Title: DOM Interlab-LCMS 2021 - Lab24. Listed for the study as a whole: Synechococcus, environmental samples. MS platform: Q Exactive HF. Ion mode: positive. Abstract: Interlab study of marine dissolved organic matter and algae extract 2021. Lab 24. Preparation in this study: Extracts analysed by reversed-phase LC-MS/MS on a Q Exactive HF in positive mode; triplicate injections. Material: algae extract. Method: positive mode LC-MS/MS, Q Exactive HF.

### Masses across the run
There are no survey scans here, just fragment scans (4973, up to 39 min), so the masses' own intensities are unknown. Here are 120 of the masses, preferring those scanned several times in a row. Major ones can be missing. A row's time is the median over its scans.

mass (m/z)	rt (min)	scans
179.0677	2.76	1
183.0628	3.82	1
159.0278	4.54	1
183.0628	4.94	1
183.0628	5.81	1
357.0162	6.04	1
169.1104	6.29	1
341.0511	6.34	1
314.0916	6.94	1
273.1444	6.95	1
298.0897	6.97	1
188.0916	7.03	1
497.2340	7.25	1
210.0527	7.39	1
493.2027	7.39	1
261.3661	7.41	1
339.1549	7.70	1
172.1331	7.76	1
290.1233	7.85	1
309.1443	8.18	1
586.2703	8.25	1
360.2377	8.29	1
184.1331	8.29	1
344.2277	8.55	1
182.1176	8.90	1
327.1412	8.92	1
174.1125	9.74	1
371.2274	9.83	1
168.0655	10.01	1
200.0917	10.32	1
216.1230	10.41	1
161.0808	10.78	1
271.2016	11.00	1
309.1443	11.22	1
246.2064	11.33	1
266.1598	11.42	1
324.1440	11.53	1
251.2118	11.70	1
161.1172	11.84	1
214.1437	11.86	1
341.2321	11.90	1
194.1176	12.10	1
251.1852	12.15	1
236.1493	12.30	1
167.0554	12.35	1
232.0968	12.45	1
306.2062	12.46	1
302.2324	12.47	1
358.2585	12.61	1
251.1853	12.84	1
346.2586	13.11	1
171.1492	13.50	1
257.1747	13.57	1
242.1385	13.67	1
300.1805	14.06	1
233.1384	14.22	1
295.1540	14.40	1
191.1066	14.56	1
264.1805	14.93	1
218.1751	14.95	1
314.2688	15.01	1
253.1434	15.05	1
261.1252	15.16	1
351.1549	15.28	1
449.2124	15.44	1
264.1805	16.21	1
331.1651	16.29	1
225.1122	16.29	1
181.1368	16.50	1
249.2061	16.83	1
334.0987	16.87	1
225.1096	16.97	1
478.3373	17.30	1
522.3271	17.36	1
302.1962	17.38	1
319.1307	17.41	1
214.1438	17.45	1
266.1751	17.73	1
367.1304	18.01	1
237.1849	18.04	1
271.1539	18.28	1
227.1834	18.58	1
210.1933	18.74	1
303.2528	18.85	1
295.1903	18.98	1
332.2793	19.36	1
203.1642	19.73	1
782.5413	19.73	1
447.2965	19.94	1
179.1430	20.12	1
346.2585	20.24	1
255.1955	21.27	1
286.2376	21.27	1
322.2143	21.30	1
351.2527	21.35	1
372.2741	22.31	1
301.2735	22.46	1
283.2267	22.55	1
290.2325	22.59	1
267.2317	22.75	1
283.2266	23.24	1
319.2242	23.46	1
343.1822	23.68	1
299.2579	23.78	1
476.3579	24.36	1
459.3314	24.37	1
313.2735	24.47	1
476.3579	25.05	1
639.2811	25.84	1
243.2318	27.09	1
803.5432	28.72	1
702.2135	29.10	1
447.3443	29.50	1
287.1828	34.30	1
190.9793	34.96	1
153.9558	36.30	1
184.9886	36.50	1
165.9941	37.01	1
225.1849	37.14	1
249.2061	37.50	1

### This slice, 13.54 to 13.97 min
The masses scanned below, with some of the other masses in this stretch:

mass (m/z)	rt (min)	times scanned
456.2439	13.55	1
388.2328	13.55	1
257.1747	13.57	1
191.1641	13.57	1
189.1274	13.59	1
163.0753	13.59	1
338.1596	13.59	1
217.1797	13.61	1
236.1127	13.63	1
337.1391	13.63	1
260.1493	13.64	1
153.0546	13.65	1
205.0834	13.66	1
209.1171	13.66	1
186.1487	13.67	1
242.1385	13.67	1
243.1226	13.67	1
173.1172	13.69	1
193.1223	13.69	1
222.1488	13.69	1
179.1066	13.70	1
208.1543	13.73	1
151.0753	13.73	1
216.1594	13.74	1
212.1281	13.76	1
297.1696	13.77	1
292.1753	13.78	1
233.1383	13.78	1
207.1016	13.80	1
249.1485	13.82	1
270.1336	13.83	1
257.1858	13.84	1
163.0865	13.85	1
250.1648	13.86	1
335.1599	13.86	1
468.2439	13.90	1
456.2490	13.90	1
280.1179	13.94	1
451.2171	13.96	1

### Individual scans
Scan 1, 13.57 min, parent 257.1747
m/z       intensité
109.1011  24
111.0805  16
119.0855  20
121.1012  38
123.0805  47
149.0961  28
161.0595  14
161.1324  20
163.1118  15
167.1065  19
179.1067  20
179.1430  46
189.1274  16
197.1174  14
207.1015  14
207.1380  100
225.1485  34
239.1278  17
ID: Ion C14H25O4+, likely [M+H]+ of C14H24O4; structure open.
Peak formulas, by exact mass: 225.1485 C13H21O3+ loss of CH4O | 207.1380 C13H19O2+ | 197.1174 C11H17O3+ loss of C3H8O | 189.1274 C13H17O+ | 179.1430 C12H19O+ loss of C2H6O3 | 179.1067 C11H15O2+ | 167.1065 C10H15O2+ loss of C4H10O2 | 163.1118 C11H15O+ | 161.1324 C12H17+ | 123.0805 C8H11O+ | 119.0855 C9H11+ | 111.0805 C7H11O+ | 109.1011 C8H13+

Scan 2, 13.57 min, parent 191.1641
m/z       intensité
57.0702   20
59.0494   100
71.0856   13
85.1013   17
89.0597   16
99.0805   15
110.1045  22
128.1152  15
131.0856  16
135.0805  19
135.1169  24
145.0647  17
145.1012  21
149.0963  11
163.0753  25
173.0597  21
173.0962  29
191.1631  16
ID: Ion C10H23O3+, likely [M+H]+ of C10H22O3; structure open.

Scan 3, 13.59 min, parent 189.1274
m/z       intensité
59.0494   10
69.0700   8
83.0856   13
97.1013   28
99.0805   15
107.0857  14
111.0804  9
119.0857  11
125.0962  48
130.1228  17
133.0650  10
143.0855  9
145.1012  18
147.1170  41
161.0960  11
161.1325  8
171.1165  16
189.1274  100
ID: Composition C13H17O+; not identified further.
Peak formulas, by exact mass: 189.1274 C13H17O+ (precursor) | 171.1165 C13H15+ loss of H2O | 161.1325 C12H17+ loss of CO | 161.0960 C11H13O+ loss of C2H4 | 147.1170 C11H15+ loss of C2H2O | 145.1012 C11H13+ loss of C2H4O | 143.0855 C11H11+ loss of C2H6O | 133.0650 C9H9O+ loss of C4H8 | 125.0962 C8H13O+ loss of C5H4 | 119.0857 C9H11+ loss of C4H6O | 111.0804 C7H11O+ loss of C6H6 | 107.0857 C8H11+ loss of C5H6O | 99.0805 C6H11O+ loss of C7H6 | 97.1013 C7H13+ loss of C6H4O | 83.0856 C6H11+ | 69.0700 C5H9+ | 59.0494 C3H7O+

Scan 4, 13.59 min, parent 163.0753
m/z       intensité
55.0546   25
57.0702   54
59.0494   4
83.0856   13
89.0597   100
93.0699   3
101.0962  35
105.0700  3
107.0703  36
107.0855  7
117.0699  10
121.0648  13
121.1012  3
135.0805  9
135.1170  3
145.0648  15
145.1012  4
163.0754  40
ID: Composition C10H11O2+; not identified further.

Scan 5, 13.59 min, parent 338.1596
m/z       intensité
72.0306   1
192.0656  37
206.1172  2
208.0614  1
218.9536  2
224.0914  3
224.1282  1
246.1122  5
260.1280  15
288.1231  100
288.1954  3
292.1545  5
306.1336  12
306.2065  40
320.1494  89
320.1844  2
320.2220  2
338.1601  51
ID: Ion C17H24NO6+, likely [M+H]+ of C17H23NO6; structure open.
Peak formulas, by exact mass: 338.1601 C17H24NO6+ (precursor) | 320.1494 C17H22NO5+ loss of H2O | 306.1336 C16H20NO5+ loss of CH4O | 292.1545 C16H22NO4+ loss of CH2O2 | 288.1231 C16H18NO4+ | 260.1280 C15H18NO3+ loss of C2H6O3 | 246.1122 C14H16NO3+ loss of C3H8O3 | 192.0656 C10H10NO3+

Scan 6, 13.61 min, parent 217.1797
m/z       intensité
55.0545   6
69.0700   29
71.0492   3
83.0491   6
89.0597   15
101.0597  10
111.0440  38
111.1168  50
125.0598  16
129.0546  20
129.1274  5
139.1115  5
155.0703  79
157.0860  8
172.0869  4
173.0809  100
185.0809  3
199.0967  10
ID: Ion C12H25O3+, likely [M+H]+ of C12H24O3; structure open.

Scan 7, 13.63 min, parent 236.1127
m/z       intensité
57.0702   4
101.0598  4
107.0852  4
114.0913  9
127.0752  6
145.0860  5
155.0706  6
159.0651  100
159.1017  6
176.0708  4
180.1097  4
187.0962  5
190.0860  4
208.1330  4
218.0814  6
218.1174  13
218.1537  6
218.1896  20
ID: Best ion formula, uncertain: C9H18NO6+.
Peak formulas, by exact mass: 159.1017 C8H15O3+ loss of CH3NO3 | 159.0651 C7H11O4+ loss of C2H7NO2 | 155.0706 C8H11O3+ | 145.0860 C7H13O3+ loss of C2H5NO3 | 127.0752 C7H11O2+ | 114.0913 C6H12NO+ | 107.0852 C8H11+ | 101.0598 C5H9O2+ | 57.0702 C4H9+
Structure candidates for C9H14O6 [M+NH4]+, most likely first: triacetin, CC(=O)OCC(COC(C)=O)OC(C)=O, p=25% | something else, p=75%

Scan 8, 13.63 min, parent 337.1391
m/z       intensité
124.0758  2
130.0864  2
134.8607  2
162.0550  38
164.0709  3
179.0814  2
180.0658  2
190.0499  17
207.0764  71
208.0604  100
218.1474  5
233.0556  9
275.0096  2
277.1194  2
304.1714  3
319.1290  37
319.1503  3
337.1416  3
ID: Composition C16H21N2O6+; not identified further.
Peak formulas, by exact mass: 337.1416 C16H21N2O6+ (precursor) | 319.1290 C16H19N2O5+ loss of H2O | 233.0556 C11H9N2O4+ | 208.0604 C10H10NO4+ | 207.0764 C10H11N2O3+ | 190.0499 C10H8NO3+ | 162.0550 C9H8NO2+

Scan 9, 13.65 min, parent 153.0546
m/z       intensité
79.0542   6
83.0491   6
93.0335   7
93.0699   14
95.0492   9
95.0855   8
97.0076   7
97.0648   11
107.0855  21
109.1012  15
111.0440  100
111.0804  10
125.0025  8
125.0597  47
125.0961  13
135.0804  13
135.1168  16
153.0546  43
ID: Ion C8H9O3+, likely [M+H]+ of C8H8O3; structure open.
Peak formulas, by exact mass: 153.0546 C8H9O3+ (precursor) | 125.0597 C7H9O2+ loss of CO | 111.0440 C6H7O2+ loss of C2H2O | 97.0648 C6H9O+ loss of C2O2 | 95.0492 C6H7O+ loss of C2H2O2 | 93.0335 C6H5O+ loss of C2H4O2 | 83.0491 C5H7O+ loss of C3H2O2 | 79.0542 C6H7+ loss of C2H2O3

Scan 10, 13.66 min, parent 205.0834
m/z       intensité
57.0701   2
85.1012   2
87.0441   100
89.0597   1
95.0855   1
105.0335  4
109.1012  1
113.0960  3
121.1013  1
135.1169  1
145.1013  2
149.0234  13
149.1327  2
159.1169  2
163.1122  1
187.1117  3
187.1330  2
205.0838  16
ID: Ion C10H14NaO3+, likely [M+Na]+ of C10H14O3; structure open. This ion alone may not settle the call.
Peak formulas, by exact mass: 205.0838 C10H14NaO3+ (precursor) | 87.0441 C4H7O2+

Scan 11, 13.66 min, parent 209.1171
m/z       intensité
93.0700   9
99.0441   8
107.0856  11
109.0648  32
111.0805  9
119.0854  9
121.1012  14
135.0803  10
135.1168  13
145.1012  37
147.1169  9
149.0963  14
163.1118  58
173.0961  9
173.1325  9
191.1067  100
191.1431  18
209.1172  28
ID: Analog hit: a known compound | CC(C(=O)O)=C1CCC2(C)CCC(=O)C(C)C2C1=O | [M+H]+ | delta -56.0262 | -C3H4O. (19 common, 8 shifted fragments) Likely C12H16O3, observed as [M+H]+. Treat the relationship as a lead only.
Peak formulas, by exact mass: 209.1172 C12H17O3+ (precursor) | 191.1067 C12H15O2+ loss of H2O | 173.0961 C12H13O+ loss of 2 H2O | 163.1118 C11H15O+ loss of CH2O2 | 149.0963 C10H13O+ loss of C2H4O2 | 147.1169 C11H15+ loss of CH2O3 | 145.1012 C11H13+ loss of CH2O2 + H2O | 135.1168 C10H15+ loss of C2H2O3 | 135.0803 C9H11O+ loss of C3H6O2 | 119.0854 C9H11+ loss of C3H6O3 | 111.0805 C7H11O+ loss of C5H6O2 | 109.0648 C7H9O+ | 107.0856 C8H11+ | 93.0700 C7H9+

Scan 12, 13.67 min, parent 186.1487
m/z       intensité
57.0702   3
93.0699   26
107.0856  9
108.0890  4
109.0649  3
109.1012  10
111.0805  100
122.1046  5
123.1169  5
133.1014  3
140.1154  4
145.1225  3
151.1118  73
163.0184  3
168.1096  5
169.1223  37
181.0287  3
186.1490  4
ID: Ion C10H20NO2+, likely [M+NH4]+ of C10H16O2; structure open.
Peak formulas, by exact mass: 186.1490 C10H20NO2+ (precursor) | 169.1223 C10H17O2+ loss of NH3 | 151.1118 C10H15O+ loss of H2O + NH3 | 123.1169 C9H15+ loss of CH5NO2 | 111.0805 C7H11O+ loss of C3H9NO | 109.1012 C8H13+ loss of C2H7NO2 | 107.0856 C8H11+ | 93.0699 C7H9+

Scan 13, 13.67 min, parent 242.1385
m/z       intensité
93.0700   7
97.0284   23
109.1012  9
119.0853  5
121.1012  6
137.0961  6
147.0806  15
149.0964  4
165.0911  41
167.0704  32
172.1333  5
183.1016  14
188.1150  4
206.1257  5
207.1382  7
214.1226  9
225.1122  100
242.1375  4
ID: Composition C12H20NO4+; not identified further.
Peak formulas, by exact mass: 242.1375 C12H20NO4+ (precursor) | 225.1122 C12H17O4+ loss of NH3 | 183.1016 C10H15O3+ loss of C2H5NO | 172.1333 C9H18NO2+ loss of C3H2O2 | 167.0704 C9H11O3+ loss of C3H9NO | 165.0911 C10H13O2+ loss of C2H7NO2 | 149.0964 C10H13O+ loss of C2H7NO3 | 147.0806 C10H11O+ | 137.0961 C9H13O+ | 119.0853 C9H11+ | 109.1012 C8H13+ | 97.0284 C5H5O2+ | 93.0700 C7H9+

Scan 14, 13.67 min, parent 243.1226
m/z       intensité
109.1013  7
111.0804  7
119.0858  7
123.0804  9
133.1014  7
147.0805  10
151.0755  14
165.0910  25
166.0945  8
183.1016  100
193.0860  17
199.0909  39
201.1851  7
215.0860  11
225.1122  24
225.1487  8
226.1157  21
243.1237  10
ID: Composition C12H19O5+; not identified further. This ion alone may not settle the call.
Peak formulas, by exact mass: 243.1237 C12H19O5+ (precursor) | 225.1122 C12H17O4+ loss of H2O | 193.0860 C11H13O3+ | 183.1016 C10H15O3+ loss of C2H4O2 | 165.0910 C10H13O2+ loss of C2H6O3 | 151.0755 C9H11O2+ loss of C3H8O3 | 147.0805 C10H11O+ | 133.1014 C10H13+ | 123.0804 C8H11O+ | 119.0858 C9H11+ | 111.0804 C7H11O+ | 109.1013 C8H13+

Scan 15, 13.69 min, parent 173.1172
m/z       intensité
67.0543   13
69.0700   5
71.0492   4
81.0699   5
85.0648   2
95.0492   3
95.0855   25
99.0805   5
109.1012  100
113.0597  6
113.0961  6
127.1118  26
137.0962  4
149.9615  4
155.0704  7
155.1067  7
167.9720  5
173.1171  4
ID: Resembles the [M+H]+ spectrum of FA 9:2 (m/z 155.1067); the precursor differs by +H2O. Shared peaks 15, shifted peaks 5. That gives C9H17O3+. The formula is firmer than the structure.
Peak formulas, by exact mass: 173.1171 C9H17O3+ (precursor) | 155.1067 C9H15O2+ loss of H2O | 137.0962 C9H13O+ loss of 2 H2O | 127.1118 C8H15O+ loss of CH2O2 | 113.0961 C7H13O+ loss of C2H4O2 | 113.0597 C6H9O2+ loss of C3H8O | 109.1012 C8H13+ loss of CH2O2 + H2O | 99.0805 C6H11O+ loss of C3H6O2 | 95.0855 C7H11+ loss of C2H6O3 | 95.0492 C6H7O+ | 85.0648 C5H9O+ loss of C4H8O2 | 81.0699 C6H9+ loss of C3H8O3 | 71.0492 C4H7O+ | 69.0700 C5H9+ | 67.0543 C5H7+

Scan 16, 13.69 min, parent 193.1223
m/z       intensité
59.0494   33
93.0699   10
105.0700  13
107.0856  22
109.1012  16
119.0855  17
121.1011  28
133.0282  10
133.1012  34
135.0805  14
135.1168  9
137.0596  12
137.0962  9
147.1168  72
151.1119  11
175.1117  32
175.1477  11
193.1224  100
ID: Composition C12H17O2+; not identified further.
Peak formulas, by exact mass: 193.1224 C12H17O2+ (precursor) | 175.1117 C12H15O+ loss of H2O | 151.1119 C10H15O+ loss of C2H2O | 147.1168 C11H15+ loss of CH2O2 | 137.0962 C9H13O+ loss of C3H4O | 137.0596 C8H9O2+ loss of C4H8 | 135.1168 C10H15+ loss of C2H2O2 | 135.0805 C9H11O+ loss of C3H6O | 133.1012 C10H13+ loss of C2H4O2 | 119.0855 C9H11+ loss of C3H6O2 | 109.1012 C8H13+ loss of C4H4O2 | 107.0856 C8H11+ loss of C4H6O2 | 105.0700 C8H9+ loss of C4H8O2 | 93.0699 C7H9+ | 59.0494 C3H7O+

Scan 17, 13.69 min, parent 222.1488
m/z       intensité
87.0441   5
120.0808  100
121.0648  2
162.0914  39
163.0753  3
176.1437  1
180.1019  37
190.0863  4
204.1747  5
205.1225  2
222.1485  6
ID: Composition C13H20NO2+; not identified further. Likely class: Carboxylic acids and derivatives.
Peak formulas, by exact mass: 222.1485 C13H20NO2+ (precursor) | 180.1019 C10H14NO2+ loss of C3H6 | 162.0914 C10H12NO+ loss of C3H8O | 120.0808 C8H10N+ | 87.0441 C4H7O2+

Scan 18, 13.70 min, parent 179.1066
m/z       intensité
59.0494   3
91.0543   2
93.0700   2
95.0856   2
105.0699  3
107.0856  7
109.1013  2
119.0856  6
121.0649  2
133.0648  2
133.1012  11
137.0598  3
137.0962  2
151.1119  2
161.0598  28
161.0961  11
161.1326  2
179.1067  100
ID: Ion C11H15O2+, likely [M+H]+ of C11H14O2; structure open.
Peak formulas, by exact mass: 179.1067 C11H15O2+ (precursor) | 161.0961 C11H13O+ loss of H2O | 151.1119 C10H15O+ loss of CO | 137.0962 C9H13O+ loss of C2H2O | 137.0598 C8H9O2+ loss of C3H6 | 133.1012 C10H13+ loss of CH2O2 | 133.0648 C9H9O+ loss of C2H6O | 121.0649 C8H9O+ loss of C3H6O | 119.0856 C9H11+ loss of C2H4O2 | 109.1013 C8H13+ loss of C3H2O2 | 107.0856 C8H11+ loss of C3H4O2 | 105.0699 C8H9+ loss of C3H6O2 | 95.0856 C7H11+ loss of C4H4O2 | 93.0700 C7H9+ loss of C4H6O2 | 91.0543 C7H7+ loss of C4H8O2 | 59.0494 C3H7O+
Structure candidates, most likely first: Loliolide, CC1(C)CC(O)CC2(C)OC(=O)C=C12 as [M+H-H2O]+, p=19% | 4a,7-dimethyl-6,8a-dihydro-5H-chromen-2-one, CC1=CC2OC(=O)C=CC2(C)CC1 as [M+H]+, p=4% | something else, p=77%

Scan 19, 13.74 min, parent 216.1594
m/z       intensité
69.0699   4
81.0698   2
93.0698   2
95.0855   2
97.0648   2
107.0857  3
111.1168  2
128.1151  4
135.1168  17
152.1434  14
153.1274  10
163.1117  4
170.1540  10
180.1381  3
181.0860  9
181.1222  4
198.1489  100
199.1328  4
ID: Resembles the [M+H]+ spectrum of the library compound (CCCC(C)CC(CN)CC(=O)O, m/z 188.1645); the precursor differs by +CO. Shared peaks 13, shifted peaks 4. Ion C11H22NO3+, neutral C11H21NO3. The link is tentative.
Peak formulas, by exact mass: 199.1328 C11H19O3+ loss of NH3 | 198.1489 C11H20NO2+ loss of H2O | 181.1222 C11H17O2+ loss of H2O + NH3 | 180.1381 C11H18NO+ loss of 2 H2O | 170.1540 C10H20NO+ loss of CH2O2 | 163.1117 C11H15O+ loss of 2 H2O + NH3 | 153.1274 C10H17O+ loss of CH5NO2 | 152.1434 C10H18N+ loss of CH2O2 + H2O | 135.1168 C10H15+ | 111.1168 C8H15+ | 107.0857 C8H11+ | 97.0648 C6H9O+ | 95.0855 C7H11+ | 93.0698 C7H9+ | 81.0698 C6H9+ | 69.0699 C5H9+

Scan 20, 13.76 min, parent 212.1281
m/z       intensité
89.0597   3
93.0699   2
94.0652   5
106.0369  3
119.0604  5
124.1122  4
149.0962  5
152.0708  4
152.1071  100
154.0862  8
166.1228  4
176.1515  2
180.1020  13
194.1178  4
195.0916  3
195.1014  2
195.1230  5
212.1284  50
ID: Ion C11H18NO3+, likely [M+H]+ of C11H17NO3; structure open.
Peak formulas, by exact mass: 212.1284 C11H18NO3+ (precursor) | 194.1178 C11H16NO2+ loss of H2O | 180.1020 C10H14NO2+ loss of CH4O | 166.1228 C10H16NO+ loss of CH2O2 | 154.0862 C8H12NO2+ loss of C3H6O | 152.1071 C9H14NO+ loss of C2H4O2 | 149.0962 C10H13O+ loss of CH5NO2 | 124.1122 C8H14N+ loss of C3H4O3 | 94.0652 C6H8N+

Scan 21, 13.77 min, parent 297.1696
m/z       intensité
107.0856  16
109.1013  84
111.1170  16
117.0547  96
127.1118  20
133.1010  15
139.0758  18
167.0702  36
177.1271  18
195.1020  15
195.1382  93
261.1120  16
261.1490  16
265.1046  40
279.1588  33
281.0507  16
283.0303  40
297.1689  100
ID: Composition C16H25O5+; not identified further.
Peak formulas, by exact mass: 297.1689 C16H25O5+ (precursor) | 279.1588 C16H23O4+ loss of H2O | 261.1490 C16H21O3+ loss of 2 H2O | 195.1382 C12H19O2+ | 195.1020 C11H15O3+ | 177.1271 C12H17O+ | 167.0702 C9H11O3+ | 139.0758 C8H11O2+ | 133.1010 C10H13+ | 127.1118 C8H15O+ | 117.0547 C5H9O3+ | 111.1170 C8H15+ | 109.1013 C8H13+ | 107.0856 C8H11+

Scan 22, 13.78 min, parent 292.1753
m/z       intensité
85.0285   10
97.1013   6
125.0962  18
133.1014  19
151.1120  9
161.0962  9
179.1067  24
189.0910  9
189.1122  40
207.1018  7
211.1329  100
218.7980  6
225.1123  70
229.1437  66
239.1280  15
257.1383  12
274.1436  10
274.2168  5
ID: Ion C13H26NO6+, likely [M+NH4]+ of C13H22O6; structure open.
Peak formulas, by exact mass: 257.1383 C13H21O5+ loss of H2O + NH3 | 239.1280 C13H19O4+ loss of 2 H2O + NH3 | 229.1437 C12H21O4+ loss of CH5NO2 | 225.1123 C12H17O4+ | 211.1329 C12H19O3+ | 207.1018 C12H15O3+ | 189.1122 C9H17O4+ | 189.0910 C12H13O2+ | 179.1067 C11H15O2+ | 161.0962 C11H13O+ | 151.1120 C10H15O+ | 133.1014 C10H13+ | 125.0962 C8H13O+ | 97.1013 C7H13+ | 85.0285 C4H5O2+

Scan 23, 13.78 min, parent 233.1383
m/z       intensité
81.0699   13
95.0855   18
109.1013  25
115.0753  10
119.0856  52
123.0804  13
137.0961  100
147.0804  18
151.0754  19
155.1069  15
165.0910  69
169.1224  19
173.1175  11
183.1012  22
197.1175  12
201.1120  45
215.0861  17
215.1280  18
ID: Ion C11H21O5+, likely [M+H]+ of C11H20O5; structure open.
Peak formulas, by exact mass: 215.1280 C11H19O4+ loss of H2O | 201.1120 C10H17O4+ loss of CH4O | 197.1175 C11H17O3+ loss of 2 H2O | 183.1012 C10H15O3+ | 173.1175 C9H17O3+ loss of C2H4O2 | 169.1224 C10H17O2+ loss of CH2O2 + H2O | 165.0910 C10H13O2+ | 155.1069 C9H15O2+ loss of C2H6O3 | 151.0754 C9H11O2+ | 147.0804 C10H11O+ | 137.0961 C9H13O+ | 123.0804 C8H11O+ | 119.0856 C9H11+ | 115.0753 C6H11O2+ | 109.1013 C8H13+ | 95.0855 C7H11+ | 81.0699 C6H9+

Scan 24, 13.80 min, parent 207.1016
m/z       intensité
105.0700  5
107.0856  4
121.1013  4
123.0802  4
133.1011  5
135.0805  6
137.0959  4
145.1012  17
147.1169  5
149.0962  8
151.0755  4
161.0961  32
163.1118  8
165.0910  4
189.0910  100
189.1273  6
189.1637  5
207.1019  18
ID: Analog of Terrecyclic Acid (C=C1C(=O)CC2C3CCC(C(=O)O)C12CC3(C)C); mass difference -42.0470, -C3H6. (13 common, 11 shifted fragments) Likely C12H14O3, observed as [M+H]+. The formula is firmer than the structure.
Peak formulas, by exact mass: 207.1019 C12H15O3+ (precursor) | 189.0910 C12H13O2+ loss of H2O | 165.0910 C10H13O2+ loss of C2H2O | 161.0961 C11H13O+ loss of CH2O2 | 151.0755 C9H11O2+ loss of C3H4O | 145.1012 C11H13+ loss of CH2O3 | 135.0805 C9H11O+ loss of C3H4O2 | 133.1011 C10H13+ loss of C2H2O3 | 123.0802 C8H11O+ loss of C4H4O2 | 107.0856 C8H11+ | 105.0700 C8H9+

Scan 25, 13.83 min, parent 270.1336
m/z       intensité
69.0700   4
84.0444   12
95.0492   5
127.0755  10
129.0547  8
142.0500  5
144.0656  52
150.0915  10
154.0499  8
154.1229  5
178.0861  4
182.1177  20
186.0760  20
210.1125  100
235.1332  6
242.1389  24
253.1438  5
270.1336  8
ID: Composition C13H20NO5+; not identified further.
Peak formulas, by exact mass: 270.1336 C13H20NO5+ (precursor) | 242.1389 C12H20NO4+ loss of CO | 210.1125 C11H16NO3+ loss of C2H4O2 | 186.0760 C8H12NO4+ loss of C5H8O | 182.1177 C10H16NO2+ loss of C3H4O3 | 178.0861 C10H12NO2+ loss of C3H8O3 | 154.1229 C9H16NO+ | 154.0499 C7H8NO3+ | 150.0915 C9H12NO+ | 144.0656 C6H10NO3+ | 142.0500 C6H8NO3+ | 129.0547 C6H9O3+ | 127.0755 C7H11O2+ | 95.0492 C6H7O+ | 84.0444 C4H6NO+ | 69.0700 C5H9+

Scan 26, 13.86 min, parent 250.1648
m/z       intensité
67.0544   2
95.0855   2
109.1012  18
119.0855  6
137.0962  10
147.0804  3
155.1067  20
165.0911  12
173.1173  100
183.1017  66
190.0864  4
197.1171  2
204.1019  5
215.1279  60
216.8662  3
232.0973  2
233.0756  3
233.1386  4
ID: Comes out with scan 23, and the two masses fit one molecule, C11H20O5, as [M+H]+ there and [M+NH4]+ here. That would make the ion C11H24NO5+.
Peak formulas, by exact mass: 215.1279 C11H19O4+ loss of H2O + NH3 | 183.1017 C10H15O3+ | 173.1173 C9H17O3+ loss of C2H7NO2 | 165.0911 C10H13O2+ | 155.1067 C9H15O2+ | 137.0962 C9H13O+ | 119.0855 C9H11+ | 109.1012 C8H13+

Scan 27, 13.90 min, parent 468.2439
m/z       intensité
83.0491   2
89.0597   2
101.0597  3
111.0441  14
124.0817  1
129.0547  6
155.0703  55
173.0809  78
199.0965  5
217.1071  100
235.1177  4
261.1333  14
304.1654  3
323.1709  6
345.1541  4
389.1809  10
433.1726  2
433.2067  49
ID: Ion C20H38NO11+, likely [M+NH4]+ of C20H34O11; structure open.
Peak formulas, by exact mass: 433.2067 C20H33O10+ loss of H2O + NH3 | 389.1809 C18H29O9+ | 323.1709 C14H27O8+ | 261.1333 C12H21O6+ | 217.1071 C10H17O5+ | 199.0965 C10H15O4+ | 173.0809 C8H13O4+ | 155.0703 C8H11O3+ | 129.0547 C6H9O3+ | 111.0441 C6H7O2+
Structure candidates for C20H34O11 [M+NH4]+, most likely first: O=C(O)CCCCC(=O)OCCOCCOCCOCCOC(=O)CCCCC(=O)O, p=7% | O=C(CCCCC(=O)OCCOCCOC(=O)CCCCC(=O)OCCO)OCCO (in silico), p=5% | something else, p=88%

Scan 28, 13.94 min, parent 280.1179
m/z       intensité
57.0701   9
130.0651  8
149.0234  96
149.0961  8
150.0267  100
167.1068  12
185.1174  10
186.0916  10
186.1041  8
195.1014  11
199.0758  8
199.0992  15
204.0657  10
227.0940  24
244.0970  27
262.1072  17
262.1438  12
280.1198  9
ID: Best ion formula, uncertain: C14H18NO5+.
Peak formulas, by exact mass: 280.1198 C14H18NO5+ (precursor) | 262.1072 C14H16NO4+ loss of H2O | 244.0970 C14H14NO3+ loss of 2 H2O | 227.0940 C14H13NO2+• | 204.0657 C11H10NO3+ loss of C3H8O2 | 199.0992 C13H13NO+• | 199.0758 C13H11O2+ | 195.1014 C11H15O3+ loss of C3H3NO2 | 186.0916 C12H12NO+ loss of C2H6O4 | 167.1068 C10H15O2+ | 149.0961 C10H13O+ | 149.0234 C8H5O3+ | 130.0651 C9H8N+ | 57.0701 C4H9+

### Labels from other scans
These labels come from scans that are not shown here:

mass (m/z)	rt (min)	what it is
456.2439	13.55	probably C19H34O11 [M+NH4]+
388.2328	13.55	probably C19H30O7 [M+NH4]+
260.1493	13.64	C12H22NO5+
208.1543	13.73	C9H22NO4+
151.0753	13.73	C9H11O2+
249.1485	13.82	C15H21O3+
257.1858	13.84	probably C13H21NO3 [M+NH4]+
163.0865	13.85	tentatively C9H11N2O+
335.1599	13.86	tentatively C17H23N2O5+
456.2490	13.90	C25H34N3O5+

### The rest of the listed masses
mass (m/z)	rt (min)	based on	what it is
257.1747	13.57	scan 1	probably C14H24O4 [M+H]+
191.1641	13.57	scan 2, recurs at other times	probably C10H22O3 [M+H]+ (perhaps background, or a peak's tail)
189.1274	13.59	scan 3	C13H17O+
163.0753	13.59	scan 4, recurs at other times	probably C10H11O2+ (perhaps background, or a peak's tail)
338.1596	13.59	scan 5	probably C17H23NO6 [M+H]+
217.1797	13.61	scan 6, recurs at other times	probably C12H24O3 [M+H]+ (perhaps background, or a peak's tail)
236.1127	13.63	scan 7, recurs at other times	tentatively C9H18NO6+ (perhaps background, or a peak's tail)
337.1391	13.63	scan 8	C16H21N2O6+
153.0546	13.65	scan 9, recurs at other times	probably C8H8O3 [M+H]+ (perhaps background, or a peak's tail)
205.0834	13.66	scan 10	probably C10H14O3 [M+Na]+
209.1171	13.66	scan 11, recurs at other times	probably C12H16O3 [M+H]+ (perhaps background, or a peak's tail)
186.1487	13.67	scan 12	probably C10H16O2 [M+NH4]+
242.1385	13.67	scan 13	C12H20NO4+
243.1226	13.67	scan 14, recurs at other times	probably C12H19O5+ (perhaps background, or a peak's tail)
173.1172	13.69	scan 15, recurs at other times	C9H17O3+ (perhaps background, or a peak's tail)
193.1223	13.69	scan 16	C12H17O2+
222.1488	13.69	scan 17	C13H20NO2+
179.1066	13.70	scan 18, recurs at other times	probably C11H14O2 [M+H]+ (perhaps background, or a peak's tail)
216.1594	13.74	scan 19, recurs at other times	probably C11H21NO3 [M+H]+ (perhaps background, or a peak's tail)
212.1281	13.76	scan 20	probably C11H17NO3 [M+H]+
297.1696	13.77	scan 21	C16H25O5+
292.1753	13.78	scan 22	probably C13H22O6 [M+NH4]+
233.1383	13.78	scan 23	probably C11H20O5 [M+H]+
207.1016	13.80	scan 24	probably C12H14O3 [M+H]+
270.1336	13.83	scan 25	C13H20NO5+
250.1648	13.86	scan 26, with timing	probably [M+NH4]+ of the molecule that gives 233.1383 (C11H20O5)
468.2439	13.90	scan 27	probably C20H34O11 [M+NH4]+
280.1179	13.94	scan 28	tentatively C14H18NO5+
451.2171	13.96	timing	probably [M+H]+ of the molecule that gives 468.2439 (C20H34O11)

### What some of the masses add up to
- At 13.78 min, 2 masses probably come from one molecule, C11H20O5: 233.1383 [M+H]+ and 250.1648 [M+NH4]+.
- At 13.90 min, 2 masses probably come from one molecule, C20H34O11: 468.2439 [M+NH4]+ and 451.2171 [M+H]+.